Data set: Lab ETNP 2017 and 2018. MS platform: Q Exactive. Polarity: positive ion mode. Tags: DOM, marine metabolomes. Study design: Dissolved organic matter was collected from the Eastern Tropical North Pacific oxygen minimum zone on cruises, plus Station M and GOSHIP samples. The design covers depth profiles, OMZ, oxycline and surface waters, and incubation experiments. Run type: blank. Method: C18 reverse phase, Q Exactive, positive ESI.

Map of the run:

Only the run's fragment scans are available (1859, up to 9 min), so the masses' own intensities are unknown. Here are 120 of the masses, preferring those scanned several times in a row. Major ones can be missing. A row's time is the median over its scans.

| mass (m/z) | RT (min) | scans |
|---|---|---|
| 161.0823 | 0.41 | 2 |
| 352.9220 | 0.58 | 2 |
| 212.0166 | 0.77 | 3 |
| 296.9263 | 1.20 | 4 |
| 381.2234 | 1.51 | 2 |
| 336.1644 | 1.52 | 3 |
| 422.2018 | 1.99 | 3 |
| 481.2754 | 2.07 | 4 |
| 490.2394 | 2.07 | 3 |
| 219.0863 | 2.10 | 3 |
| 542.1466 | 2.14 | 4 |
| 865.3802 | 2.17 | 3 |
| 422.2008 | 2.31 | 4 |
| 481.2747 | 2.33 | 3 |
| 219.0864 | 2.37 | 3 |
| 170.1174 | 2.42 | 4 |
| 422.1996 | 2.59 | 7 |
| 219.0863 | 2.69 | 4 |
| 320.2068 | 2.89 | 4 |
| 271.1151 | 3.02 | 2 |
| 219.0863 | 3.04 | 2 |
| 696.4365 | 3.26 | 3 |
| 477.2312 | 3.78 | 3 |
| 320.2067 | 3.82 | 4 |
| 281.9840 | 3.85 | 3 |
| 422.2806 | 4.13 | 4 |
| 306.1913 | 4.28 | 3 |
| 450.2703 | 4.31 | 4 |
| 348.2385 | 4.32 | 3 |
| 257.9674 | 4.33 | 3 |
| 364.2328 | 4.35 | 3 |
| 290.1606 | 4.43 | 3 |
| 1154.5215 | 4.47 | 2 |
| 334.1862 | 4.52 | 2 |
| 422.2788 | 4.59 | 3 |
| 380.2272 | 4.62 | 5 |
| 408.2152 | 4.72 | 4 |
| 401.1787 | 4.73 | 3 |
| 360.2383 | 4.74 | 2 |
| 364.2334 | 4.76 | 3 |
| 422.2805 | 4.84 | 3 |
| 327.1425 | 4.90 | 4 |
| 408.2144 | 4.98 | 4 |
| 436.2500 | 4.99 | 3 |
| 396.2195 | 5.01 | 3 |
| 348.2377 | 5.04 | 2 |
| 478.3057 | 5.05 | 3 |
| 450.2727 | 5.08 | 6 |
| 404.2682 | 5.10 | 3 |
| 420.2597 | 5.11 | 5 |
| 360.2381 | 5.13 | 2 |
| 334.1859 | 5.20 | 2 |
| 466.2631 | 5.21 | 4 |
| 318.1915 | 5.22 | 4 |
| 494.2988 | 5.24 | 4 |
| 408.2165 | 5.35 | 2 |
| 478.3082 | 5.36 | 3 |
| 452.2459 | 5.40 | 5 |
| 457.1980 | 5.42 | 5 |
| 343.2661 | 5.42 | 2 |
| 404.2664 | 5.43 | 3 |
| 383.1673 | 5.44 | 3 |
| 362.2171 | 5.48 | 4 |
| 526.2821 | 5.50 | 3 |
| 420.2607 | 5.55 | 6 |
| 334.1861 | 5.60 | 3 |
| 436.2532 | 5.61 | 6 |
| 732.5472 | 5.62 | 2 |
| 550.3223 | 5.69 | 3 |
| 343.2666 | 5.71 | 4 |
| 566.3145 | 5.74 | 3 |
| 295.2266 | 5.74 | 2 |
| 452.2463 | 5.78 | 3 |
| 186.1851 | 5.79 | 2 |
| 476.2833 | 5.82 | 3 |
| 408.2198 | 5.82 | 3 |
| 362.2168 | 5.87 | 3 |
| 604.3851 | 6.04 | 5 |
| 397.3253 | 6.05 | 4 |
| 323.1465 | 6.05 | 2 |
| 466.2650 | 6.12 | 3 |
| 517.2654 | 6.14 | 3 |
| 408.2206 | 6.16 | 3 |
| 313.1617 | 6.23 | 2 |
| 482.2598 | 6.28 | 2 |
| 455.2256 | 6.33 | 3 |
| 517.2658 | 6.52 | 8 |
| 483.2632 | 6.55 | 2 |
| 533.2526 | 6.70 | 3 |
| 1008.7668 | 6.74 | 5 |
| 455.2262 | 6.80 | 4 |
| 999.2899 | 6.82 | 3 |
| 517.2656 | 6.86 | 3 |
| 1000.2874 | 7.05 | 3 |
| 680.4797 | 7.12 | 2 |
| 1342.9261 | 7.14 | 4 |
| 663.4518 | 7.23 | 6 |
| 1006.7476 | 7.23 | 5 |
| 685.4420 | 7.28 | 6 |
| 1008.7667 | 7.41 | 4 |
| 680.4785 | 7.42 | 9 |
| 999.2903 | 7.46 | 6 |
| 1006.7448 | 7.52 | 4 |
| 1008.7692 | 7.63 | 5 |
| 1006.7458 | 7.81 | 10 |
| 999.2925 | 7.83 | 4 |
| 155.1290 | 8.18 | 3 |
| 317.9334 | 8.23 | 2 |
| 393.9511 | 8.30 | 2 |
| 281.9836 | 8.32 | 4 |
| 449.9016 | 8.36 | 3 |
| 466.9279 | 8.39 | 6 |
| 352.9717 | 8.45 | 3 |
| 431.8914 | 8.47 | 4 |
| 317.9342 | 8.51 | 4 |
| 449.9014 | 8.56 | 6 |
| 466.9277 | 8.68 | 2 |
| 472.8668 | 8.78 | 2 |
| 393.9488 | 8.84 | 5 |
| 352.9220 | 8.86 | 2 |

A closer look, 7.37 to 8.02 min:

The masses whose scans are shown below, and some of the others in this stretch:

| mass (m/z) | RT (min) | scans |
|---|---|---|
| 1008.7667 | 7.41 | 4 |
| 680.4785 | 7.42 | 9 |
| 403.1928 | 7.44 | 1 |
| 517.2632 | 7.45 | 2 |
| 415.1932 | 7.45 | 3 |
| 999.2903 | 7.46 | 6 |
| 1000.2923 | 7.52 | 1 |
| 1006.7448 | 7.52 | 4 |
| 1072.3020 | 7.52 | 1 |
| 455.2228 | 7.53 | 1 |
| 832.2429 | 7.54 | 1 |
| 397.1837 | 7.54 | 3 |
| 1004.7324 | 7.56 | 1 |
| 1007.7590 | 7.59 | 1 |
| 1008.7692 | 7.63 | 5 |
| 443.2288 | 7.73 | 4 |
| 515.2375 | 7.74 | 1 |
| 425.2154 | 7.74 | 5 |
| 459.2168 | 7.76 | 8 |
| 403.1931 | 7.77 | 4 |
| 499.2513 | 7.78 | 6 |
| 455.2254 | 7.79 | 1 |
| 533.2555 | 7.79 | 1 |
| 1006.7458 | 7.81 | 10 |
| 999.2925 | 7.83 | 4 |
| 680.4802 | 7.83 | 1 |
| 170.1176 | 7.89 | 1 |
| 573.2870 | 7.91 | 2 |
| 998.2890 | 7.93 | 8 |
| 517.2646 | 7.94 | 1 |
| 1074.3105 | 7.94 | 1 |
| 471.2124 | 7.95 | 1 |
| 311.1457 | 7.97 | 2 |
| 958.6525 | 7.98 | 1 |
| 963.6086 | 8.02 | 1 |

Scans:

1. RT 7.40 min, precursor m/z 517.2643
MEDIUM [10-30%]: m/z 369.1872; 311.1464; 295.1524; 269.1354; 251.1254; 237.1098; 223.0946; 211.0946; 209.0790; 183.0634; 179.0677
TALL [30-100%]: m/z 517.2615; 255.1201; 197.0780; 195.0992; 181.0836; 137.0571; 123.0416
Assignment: Tentative composition C23H42NaO11+. This ion alone may not settle the call. (p = 0.58).
Peak formulas, by exact mass:
  123.0416 = C5H8NaO2+
  137.0571 = C6H10NaO2+
  179.0677 = C8H12NaO3+
  181.0836 = C8H14NaO3+
  183.0634 = C7H12NaO4+
  195.0992 = C9H16NaO3+
  197.0780 = C8H14NaO4+
  209.0790 = C9H14NaO4+
  211.0946 = C9H16NaO4+
  223.0946 = C10H16NaO4+
  237.1098 = C11H18NaO4+
  251.1254 = C12H20NaO4+
  255.1201 = C11H20NaO5+
  269.1354 = C12H22NaO5+
  295.1524 = C14H24NaO5+
  311.1464 = C14H24NaO6+
  369.1872 = C17H30NaO7+
  517.2615 = C23H42NaO11+ precursor

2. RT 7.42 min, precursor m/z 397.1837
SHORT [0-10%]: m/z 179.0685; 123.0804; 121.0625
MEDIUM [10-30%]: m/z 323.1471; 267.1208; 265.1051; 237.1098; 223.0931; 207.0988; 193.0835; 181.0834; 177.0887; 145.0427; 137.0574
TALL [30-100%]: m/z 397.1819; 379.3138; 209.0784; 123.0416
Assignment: Likely formula C18H30O8 ([M+Na]+, ion C18H30NaO8+). (p = 0.88).
Peak formulas, by exact mass:
  121.0625 = C6H10NaO+
  123.0416 = C5H8NaO2+
  137.0574 = C6H10NaO2+
  177.0887 = C9H14NaO2+
  179.0685 = C8H12NaO3+
  181.0834 = C8H14NaO3+
  193.0835 = C9H14NaO3+
  207.0988 = C10H16NaO3+
  209.0784 = C9H14NaO4+
  237.1098 = C11H18NaO4+
  265.1051 = C12H18NaO5+
  267.1208 = C12H20NaO5+
  323.1471 = C15H24NaO6+
  397.1819 = C18H30NaO8+ precursor

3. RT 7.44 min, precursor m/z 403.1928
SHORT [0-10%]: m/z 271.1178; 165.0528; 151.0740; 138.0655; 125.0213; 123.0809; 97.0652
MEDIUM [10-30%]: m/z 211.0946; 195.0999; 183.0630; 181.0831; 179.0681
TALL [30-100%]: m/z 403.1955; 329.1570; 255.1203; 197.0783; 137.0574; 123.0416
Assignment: Tentative composition C17H32NaO9+. (p = 0.64).
Peak formulas, by exact mass:
  97.0652 = C6H9O+
  123.0416 = C5H8NaO2+
  125.0213 = C4H6NaO3+
  137.0574 = C6H10NaO2+
  151.0740 = C7H12NaO2+
  165.0528 = C7H10NaO3+
  179.0681 = C8H12NaO3+
  181.0831 = C8H14NaO3+
  183.0630 = C7H12NaO4+
  195.0999 = C9H16NaO3+
  197.0783 = C8H14NaO4+
  211.0946 = C9H16NaO4+
  255.1203 = C11H20NaO5+
  329.1570 = C14H26NaO7+
  403.1955 = C17H32NaO9+ precursor

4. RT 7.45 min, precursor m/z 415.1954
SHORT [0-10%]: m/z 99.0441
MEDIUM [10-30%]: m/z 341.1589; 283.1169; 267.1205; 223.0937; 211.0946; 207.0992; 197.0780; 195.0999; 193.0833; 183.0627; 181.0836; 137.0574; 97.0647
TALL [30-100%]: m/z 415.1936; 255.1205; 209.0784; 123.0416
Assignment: Tentative composition C18H32NaO9+. This ion alone may not settle the call. (p = 0.71).
Peak formulas, by exact mass:
  97.0647 = C6H9O+
  99.0441 = C5H7O2+
  123.0416 = C5H8NaO2+
  137.0574 = C6H10NaO2+
  181.0836 = C8H14NaO3+
  183.0627 = C7H12NaO4+
  193.0833 = C9H14NaO3+
  195.0999 = C9H16NaO3+
  197.0780 = C8H14NaO4+
  207.0992 = C10H16NaO3+
  209.0784 = C9H14NaO4+
  211.0946 = C9H16NaO4+
  223.0937 = C10H16NaO4+
  255.1205 = C11H20NaO5+
  267.1205 = C12H20NaO5+
  341.1589 = C17H25O7+
  415.1936 = C18H32NaO9+ precursor

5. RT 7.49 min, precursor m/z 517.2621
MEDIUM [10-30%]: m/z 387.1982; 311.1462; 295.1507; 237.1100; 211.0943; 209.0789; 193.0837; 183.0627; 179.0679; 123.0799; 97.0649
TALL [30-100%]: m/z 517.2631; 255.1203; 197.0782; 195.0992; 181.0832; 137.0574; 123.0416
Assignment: Low-mass fragments fit 97.0649 C6H9O+. Tentative formulas, best first: C23H42NaO11+, score 0.28. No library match.

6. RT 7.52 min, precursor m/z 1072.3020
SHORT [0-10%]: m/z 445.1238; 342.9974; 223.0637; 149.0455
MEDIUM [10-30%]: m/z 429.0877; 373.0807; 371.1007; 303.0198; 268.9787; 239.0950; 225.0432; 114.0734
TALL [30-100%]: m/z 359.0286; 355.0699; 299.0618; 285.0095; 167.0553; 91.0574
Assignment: Reads as siloxane background ion. (p = 0.95)

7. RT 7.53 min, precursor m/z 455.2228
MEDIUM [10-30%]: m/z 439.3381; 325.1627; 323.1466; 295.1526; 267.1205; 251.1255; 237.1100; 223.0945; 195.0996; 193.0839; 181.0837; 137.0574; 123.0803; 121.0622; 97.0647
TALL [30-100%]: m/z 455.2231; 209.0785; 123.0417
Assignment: Likely formula C21H36O9 ([M+Na]+, ion C21H36NaO9+). (p = 0.90).
Peak formulas, by exact mass:
  97.0647 = C6H9O+
  121.0622 = C6H10NaO+
  123.0417 = C5H8NaO2+
  137.0574 = C6H10NaO2+
  181.0837 = C8H14NaO3+
  193.0839 = C9H14NaO3+
  195.0996 = C9H16NaO3+
  209.0785 = C9H14NaO4+
  223.0945 = C10H16NaO4+
  237.1100 = C11H18NaO4+
  251.1255 = C12H20NaO4+
  267.1205 = C12H20NaO5+
  295.1526 = C14H24NaO5+
  323.1466 = C15H24NaO6+
  325.1627 = C15H26NaO6+
  455.2231 = C21H36NaO9+ precursor

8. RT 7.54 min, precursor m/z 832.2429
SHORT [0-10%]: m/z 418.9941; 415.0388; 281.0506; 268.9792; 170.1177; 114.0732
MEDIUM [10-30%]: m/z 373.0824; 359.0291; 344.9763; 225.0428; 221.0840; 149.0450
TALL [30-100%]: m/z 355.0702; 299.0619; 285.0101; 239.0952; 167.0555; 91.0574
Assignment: Reads as siloxane background ion. (p = 0.95)

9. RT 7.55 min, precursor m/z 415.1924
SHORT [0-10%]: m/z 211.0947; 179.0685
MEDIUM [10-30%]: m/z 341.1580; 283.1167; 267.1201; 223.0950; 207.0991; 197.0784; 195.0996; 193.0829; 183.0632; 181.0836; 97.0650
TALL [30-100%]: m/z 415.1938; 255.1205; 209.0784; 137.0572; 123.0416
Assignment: Tentative composition C18H32NaO9+. This ion alone may not settle the call. (p = 0.87).
Peak formulas, by exact mass:
  97.0650 = C6H9O+
  123.0416 = C5H8NaO2+
  137.0572 = C6H10NaO2+
  179.0685 = C8H12NaO3+
  181.0836 = C8H14NaO3+
  183.0632 = C7H12NaO4+
  193.0829 = C9H14NaO3+
  195.0996 = C9H16NaO3+
  197.0784 = C8H14NaO4+
  207.0991 = C10H16NaO3+
  209.0784 = C9H14NaO4+
  211.0947 = C9H16NaO4+
  223.0950 = C10H16NaO4+
  255.1205 = C11H20NaO5+
  267.1201 = C12H20NaO5+
  341.1580 = C15H26NaO7+
  415.1938 = C18H32NaO9+ precursor

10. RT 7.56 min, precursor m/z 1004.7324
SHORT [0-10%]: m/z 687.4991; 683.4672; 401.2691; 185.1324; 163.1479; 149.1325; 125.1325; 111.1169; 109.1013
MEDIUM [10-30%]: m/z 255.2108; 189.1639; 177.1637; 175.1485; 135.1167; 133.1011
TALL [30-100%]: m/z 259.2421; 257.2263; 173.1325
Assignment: Tentative composition C65H98NO7+. (p = 0.54).
Peak formulas, by exact mass:
  109.1013 = C8H13+
  111.1169 = C8H15+
  125.1325 = C9H17+
  133.1011 = C10H13+
  135.1167 = C10H15+
  149.1325 = C11H17+
  163.1479 = C12H19+
  173.1325 = C13H17+
  175.1485 = C13H19+
  177.1637 = C13H21+
  185.1324 = C14H17+
  189.1639 = C14H21+
  255.2108 = C19H27+
  257.2263 = C19H29+
  259.2421 = C19H31+
  401.2691 = C25H37O4+
  683.4672 = C45H63O5+
  687.4991 = C45H67O5+

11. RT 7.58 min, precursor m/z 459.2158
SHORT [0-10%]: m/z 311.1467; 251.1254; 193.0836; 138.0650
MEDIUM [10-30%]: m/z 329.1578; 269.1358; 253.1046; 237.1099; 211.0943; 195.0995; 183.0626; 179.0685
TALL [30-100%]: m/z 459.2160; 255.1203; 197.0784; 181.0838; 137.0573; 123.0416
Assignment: Probably not a sample metabolite as such: magnesium adduct ion, MgC16H38N3O8Cl+. (p = 0.57)

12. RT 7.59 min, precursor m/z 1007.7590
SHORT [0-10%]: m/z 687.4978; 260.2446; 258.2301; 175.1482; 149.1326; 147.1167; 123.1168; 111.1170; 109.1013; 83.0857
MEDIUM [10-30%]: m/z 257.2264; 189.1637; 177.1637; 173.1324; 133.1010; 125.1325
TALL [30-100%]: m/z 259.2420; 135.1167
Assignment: Low-mass fragments fit 173.1324 C13H17+, 149.1326 C11H17+, 147.1167 C11H15+, 135.1167 C10H15+, 133.1010 C10H13+, 125.1325 C9H17+, 111.1170 C8H15+, 109.1013 C8H13+, 83.0857 C6H11+. No formula scored well. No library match.

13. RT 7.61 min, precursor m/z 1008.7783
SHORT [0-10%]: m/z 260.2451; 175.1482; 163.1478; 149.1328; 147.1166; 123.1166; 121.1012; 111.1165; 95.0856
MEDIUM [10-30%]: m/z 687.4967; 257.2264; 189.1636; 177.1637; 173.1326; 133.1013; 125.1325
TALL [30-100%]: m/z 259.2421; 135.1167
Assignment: Low-mass fragments fit 173.1326 C13H17+, 149.1328 C11H17+, 147.1166 C11H15+, 135.1167 C10H15+, 133.1013 C10H13+, 125.1325 C9H17+, 123.1166 C9H15+, 121.1012 C9H13+, 111.1165 C8H15+, 95.0856 C7H11+. No formula scored well. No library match.

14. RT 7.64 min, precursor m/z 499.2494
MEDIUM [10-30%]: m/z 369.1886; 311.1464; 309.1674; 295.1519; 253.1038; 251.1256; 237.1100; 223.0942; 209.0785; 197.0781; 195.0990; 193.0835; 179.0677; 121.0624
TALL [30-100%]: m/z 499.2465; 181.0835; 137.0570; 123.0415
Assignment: No formula scored well. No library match.

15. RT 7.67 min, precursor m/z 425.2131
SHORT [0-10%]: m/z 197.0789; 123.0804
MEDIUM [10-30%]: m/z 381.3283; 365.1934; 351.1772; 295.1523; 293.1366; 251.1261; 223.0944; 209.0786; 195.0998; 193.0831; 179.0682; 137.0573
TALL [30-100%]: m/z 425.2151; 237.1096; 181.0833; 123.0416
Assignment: Likely formula C20H34O8 ([M+Na]+, ion C20H34NaO8+). (p = 0.87).
Peak formulas, by exact mass:
  123.0416 = C5H8NaO2+
  137.0573 = C6H10NaO2+
  179.0682 = C8H12NaO3+
  181.0833 = C8H14NaO3+
  193.0831 = C9H14NaO3+
  195.0998 = C9H16NaO3+
  197.0789 = C8H14NaO4+
  209.0786 = C9H14NaO4+
  223.0944 = C10H16NaO4+
  237.1096 = C11H18NaO4+
  251.1261 = C12H20NaO4+
  293.1366 = C14H22NaO5+
  295.1523 = C14H24NaO5+
  351.1772 = C17H28NaO6+
  365.1934 = C18H30NaO6+
  425.2151 = C20H34NaO8+ precursor

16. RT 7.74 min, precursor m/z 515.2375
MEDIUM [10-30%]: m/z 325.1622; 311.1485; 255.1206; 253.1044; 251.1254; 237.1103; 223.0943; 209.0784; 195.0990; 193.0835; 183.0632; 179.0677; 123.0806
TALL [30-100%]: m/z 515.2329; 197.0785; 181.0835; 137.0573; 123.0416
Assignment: No formula scored well. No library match.

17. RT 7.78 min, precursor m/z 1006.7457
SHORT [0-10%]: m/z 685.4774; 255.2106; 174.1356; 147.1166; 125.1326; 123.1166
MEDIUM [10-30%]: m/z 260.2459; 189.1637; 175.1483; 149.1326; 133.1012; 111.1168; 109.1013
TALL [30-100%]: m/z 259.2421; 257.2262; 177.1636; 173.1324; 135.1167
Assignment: Low-mass fragments fit 173.1324 C13H17+, 149.1326 C11H17+, 147.1166 C11H15+, 135.1167 C10H15+, 133.1012 C10H13+, 125.1326 C9H17+, 123.1166 C9H15+, 111.1168 C8H15+, 109.1013 C8H13+. No formula scored well. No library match.

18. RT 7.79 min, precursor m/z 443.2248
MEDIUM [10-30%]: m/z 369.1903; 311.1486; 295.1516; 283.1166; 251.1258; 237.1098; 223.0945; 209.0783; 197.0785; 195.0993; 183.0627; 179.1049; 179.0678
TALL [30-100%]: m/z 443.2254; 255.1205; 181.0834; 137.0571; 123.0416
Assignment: Likely formula C20H36O9 ([M+Na]+, ion C20H36NaO9+). (p = 0.72).
Peak formulas, by exact mass:
  123.0416 = C5H8NaO2+
  137.0571 = C6H10NaO2+
  179.0678 = C8H12NaO3+
  179.1049 = C9H16NaO2+
  181.0834 = C8H14NaO3+
  183.0627 = C7H12NaO4+
  195.0993 = C9H16NaO3+
  197.0785 = C8H14NaO4+
  209.0783 = C9H14NaO4+
  223.0945 = C10H16NaO4+
  237.1098 = C11H18NaO4+
  251.1258 = C12H20NaO4+
  255.1205 = C11H20NaO5+
  295.1516 = C14H24NaO5+
  369.1903 = C19H29O7+
  443.2254 = C20H36NaO9+ precursor

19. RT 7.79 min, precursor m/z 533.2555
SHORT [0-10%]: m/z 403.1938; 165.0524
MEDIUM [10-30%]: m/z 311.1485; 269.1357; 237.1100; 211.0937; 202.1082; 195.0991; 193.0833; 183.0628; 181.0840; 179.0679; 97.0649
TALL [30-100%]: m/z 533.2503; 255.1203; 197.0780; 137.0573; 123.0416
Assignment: Low-mass fragments fit 97.0649 C6H9O+. No formula scored well. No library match.

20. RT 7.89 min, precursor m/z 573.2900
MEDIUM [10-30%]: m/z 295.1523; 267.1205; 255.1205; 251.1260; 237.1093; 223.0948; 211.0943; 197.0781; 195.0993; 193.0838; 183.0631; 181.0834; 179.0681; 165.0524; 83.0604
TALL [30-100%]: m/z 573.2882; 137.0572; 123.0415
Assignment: Low-mass fragments fit 83.0604 C4H7N2+. Tentative formulas, best first: C27H42N4NaO8+, score 0.09. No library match.

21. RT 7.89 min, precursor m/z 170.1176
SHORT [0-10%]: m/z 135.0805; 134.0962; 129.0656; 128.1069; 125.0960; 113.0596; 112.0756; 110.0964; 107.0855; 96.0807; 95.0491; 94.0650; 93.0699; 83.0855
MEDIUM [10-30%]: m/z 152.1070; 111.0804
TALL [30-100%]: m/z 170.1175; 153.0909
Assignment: Likely formula C9H15NO2 ([M+H]+, ion C9H16NO2+). (p = 0.86).
Peak formulas, by exact mass:
  93.0699 = C7H9+
  94.0650 = C6H8N+
  95.0491 = C6H7O+
  96.0807 = C6H10N+
  110.0964 = C7H12N+
  111.0804 = C7H11O+
  112.0756 = C6H10NO+
  113.0596 = C6H9O2+
  125.0960 = C8H13O+
  128.1069 = C7H14NO+
  134.0962 = C9H12N+
  135.0805 = C9H11O+
  152.1070 = C9H14NO+
  153.0909 = C9H13O2+
  170.1175 = C9H16NO2+ precursor

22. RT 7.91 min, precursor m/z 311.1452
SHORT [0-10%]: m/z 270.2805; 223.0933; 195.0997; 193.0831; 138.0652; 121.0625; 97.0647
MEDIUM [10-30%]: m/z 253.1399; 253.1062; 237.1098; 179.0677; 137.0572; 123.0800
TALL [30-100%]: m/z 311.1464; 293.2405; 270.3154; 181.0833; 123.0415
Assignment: Tentative composition C14H24NaO6+. (p = 0.64).
Peak formulas, by exact mass:
  97.0647 = C6H9O+
  121.0625 = C6H10NaO+
  123.0415 = C5H8NaO2+
  137.0572 = C6H10NaO2+
  179.0677 = C8H12NaO3+
  181.0833 = C8H14NaO3+
  193.0831 = C9H14NaO3+
  195.0997 = C9H16NaO3+
  223.0933 = C10H16NaO4+
  237.1098 = C11H18NaO4+
  311.1464 = C14H24NaO6+ precursor

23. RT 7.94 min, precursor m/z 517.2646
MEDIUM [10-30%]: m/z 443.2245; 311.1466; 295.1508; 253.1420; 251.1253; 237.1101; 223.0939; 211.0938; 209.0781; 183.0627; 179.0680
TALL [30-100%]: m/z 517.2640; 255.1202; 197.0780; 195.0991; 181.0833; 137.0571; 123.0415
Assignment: No formula scored well. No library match.

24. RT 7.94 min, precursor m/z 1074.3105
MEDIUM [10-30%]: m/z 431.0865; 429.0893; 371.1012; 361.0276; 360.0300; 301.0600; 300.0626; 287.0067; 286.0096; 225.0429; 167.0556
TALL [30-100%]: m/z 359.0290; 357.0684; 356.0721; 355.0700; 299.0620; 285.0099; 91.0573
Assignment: Reads as siloxane background ion. (p = 0.95)

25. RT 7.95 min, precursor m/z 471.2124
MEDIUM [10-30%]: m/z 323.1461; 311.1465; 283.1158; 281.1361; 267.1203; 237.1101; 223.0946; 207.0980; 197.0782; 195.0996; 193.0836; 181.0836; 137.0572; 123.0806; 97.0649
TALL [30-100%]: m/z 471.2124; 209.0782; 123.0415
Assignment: Low-mass fragments fit 97.0649 C6H9O+. Tentative formulas, best first: C21H37NaO8P+, score 0.09. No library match.

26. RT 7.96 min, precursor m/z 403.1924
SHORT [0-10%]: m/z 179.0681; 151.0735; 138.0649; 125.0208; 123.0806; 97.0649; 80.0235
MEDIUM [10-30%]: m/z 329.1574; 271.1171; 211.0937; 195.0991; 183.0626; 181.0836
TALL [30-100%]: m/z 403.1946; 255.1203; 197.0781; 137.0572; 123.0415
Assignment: Tentative composition C17H32NaO9+. (p = 0.64).
Peak formulas, by exact mass:
  97.0649 = C6H9O+
  123.0415 = C5H8NaO2+
  125.0208 = C4H6NaO3+
  137.0572 = C6H10NaO2+
  151.0735 = C7H12NaO2+
  179.0681 = C8H12NaO3+
  181.0836 = C8H14NaO3+
  183.0626 = C7H12NaO4+
  195.0991 = C9H16NaO3+
  197.0781 = C8H14NaO4+
  211.0937 = C9H16NaO4+
  255.1203 = C11H20NaO5+
  329.1574 = C14H26NaO7+
  403.1946 = C17H32NaO9+ precursor

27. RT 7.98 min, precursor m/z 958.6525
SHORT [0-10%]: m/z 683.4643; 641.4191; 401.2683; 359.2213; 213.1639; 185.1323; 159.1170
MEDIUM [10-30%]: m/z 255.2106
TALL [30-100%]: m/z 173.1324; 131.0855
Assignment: Tentative composition C62H88NO7+. (p = 0.66).
Possible structures for C62H84O7 [M+NH4]+ (probability):
  CC(C)c1ccc2c(c1)CCC1C(C)(C(=O)OCC(CO)(COC(=O)C3(C)CCCC4(C)c5ccccc5CCC34)COC(=O)C3(C)CCCC4(C)c5ccc(C(C)C)cc5CCC34)CCCC21C (in silico) 13%
  not listed 87%
Peak formulas, by exact mass:
  131.0855 = C10H11+
  173.1324 = C13H17+
  185.1323 = C14H17+
  255.2106 = C19H27+
  641.4191 = C42H57O5+

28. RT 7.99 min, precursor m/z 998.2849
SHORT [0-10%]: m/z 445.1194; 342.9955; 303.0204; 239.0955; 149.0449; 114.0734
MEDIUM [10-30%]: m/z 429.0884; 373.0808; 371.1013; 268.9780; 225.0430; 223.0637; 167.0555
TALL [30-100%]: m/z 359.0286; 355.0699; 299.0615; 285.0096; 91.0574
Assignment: Reads as siloxane background ion. (p = 0.95)

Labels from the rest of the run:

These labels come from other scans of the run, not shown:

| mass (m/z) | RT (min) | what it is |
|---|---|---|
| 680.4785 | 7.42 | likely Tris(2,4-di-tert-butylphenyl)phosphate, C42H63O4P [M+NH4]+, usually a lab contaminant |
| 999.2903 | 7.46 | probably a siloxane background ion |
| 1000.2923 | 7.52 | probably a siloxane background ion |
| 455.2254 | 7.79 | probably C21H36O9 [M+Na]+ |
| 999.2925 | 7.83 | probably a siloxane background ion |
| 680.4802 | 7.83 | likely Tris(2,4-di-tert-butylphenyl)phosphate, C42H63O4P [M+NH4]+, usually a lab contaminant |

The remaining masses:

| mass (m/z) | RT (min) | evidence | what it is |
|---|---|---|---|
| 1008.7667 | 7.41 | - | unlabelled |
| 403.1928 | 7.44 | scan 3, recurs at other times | tentatively C17H32NaO9+ (perhaps background, or a peak's tail) |
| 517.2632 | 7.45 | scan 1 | tentatively C23H42NaO11+ |
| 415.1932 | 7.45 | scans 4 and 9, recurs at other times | tentatively C18H32NaO9+ (perhaps background, or a peak's tail) |
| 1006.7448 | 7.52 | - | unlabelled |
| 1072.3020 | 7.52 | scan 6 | probably a siloxane background ion |
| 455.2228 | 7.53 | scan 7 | probably C21H36O9 [M+Na]+ |
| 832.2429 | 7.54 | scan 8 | probably a siloxane background ion |
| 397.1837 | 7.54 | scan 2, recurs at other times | probably C18H30O8 [M+Na]+ (perhaps background, or a peak's tail) |
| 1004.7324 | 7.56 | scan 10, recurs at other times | tentatively C65H98NO7+ (perhaps background, or a peak's tail) |
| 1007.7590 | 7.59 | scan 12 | unlabelled |
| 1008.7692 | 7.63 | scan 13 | unlabelled |
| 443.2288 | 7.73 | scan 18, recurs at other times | probably C20H36O9 [M+Na]+ (perhaps background, or a peak's tail) |
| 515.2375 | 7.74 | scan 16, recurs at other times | unlabelled (perhaps background, or a peak's tail) |
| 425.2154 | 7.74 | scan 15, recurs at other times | probably C20H34O8 [M+Na]+ (perhaps background, or a peak's tail) |
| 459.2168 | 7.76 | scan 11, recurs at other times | probably a magnesium adduct ion (perhaps background, or a peak's tail) |
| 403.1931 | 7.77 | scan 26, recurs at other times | tentatively C17H32NaO9+ (perhaps background, or a peak's tail) |
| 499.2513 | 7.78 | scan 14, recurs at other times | unlabelled (perhaps background, or a peak's tail) |
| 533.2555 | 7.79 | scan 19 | unlabelled |
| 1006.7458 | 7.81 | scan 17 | unlabelled |
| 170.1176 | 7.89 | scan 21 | probably C9H15NO2 [M+H]+ |
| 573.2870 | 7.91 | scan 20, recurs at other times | unlabelled (perhaps background, or a peak's tail) |
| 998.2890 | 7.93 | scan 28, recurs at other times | probably a siloxane background ion (perhaps background, or a peak's tail) |
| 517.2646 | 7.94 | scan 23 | unlabelled |
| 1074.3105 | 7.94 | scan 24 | probably a siloxane background ion |
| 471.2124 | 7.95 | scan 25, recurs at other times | unlabelled (perhaps background, or a peak's tail) |
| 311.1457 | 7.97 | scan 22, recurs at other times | tentatively C14H24NaO6+ (perhaps background, or a peak's tail) |
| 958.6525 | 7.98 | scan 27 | tentatively C62H88NO7+ |
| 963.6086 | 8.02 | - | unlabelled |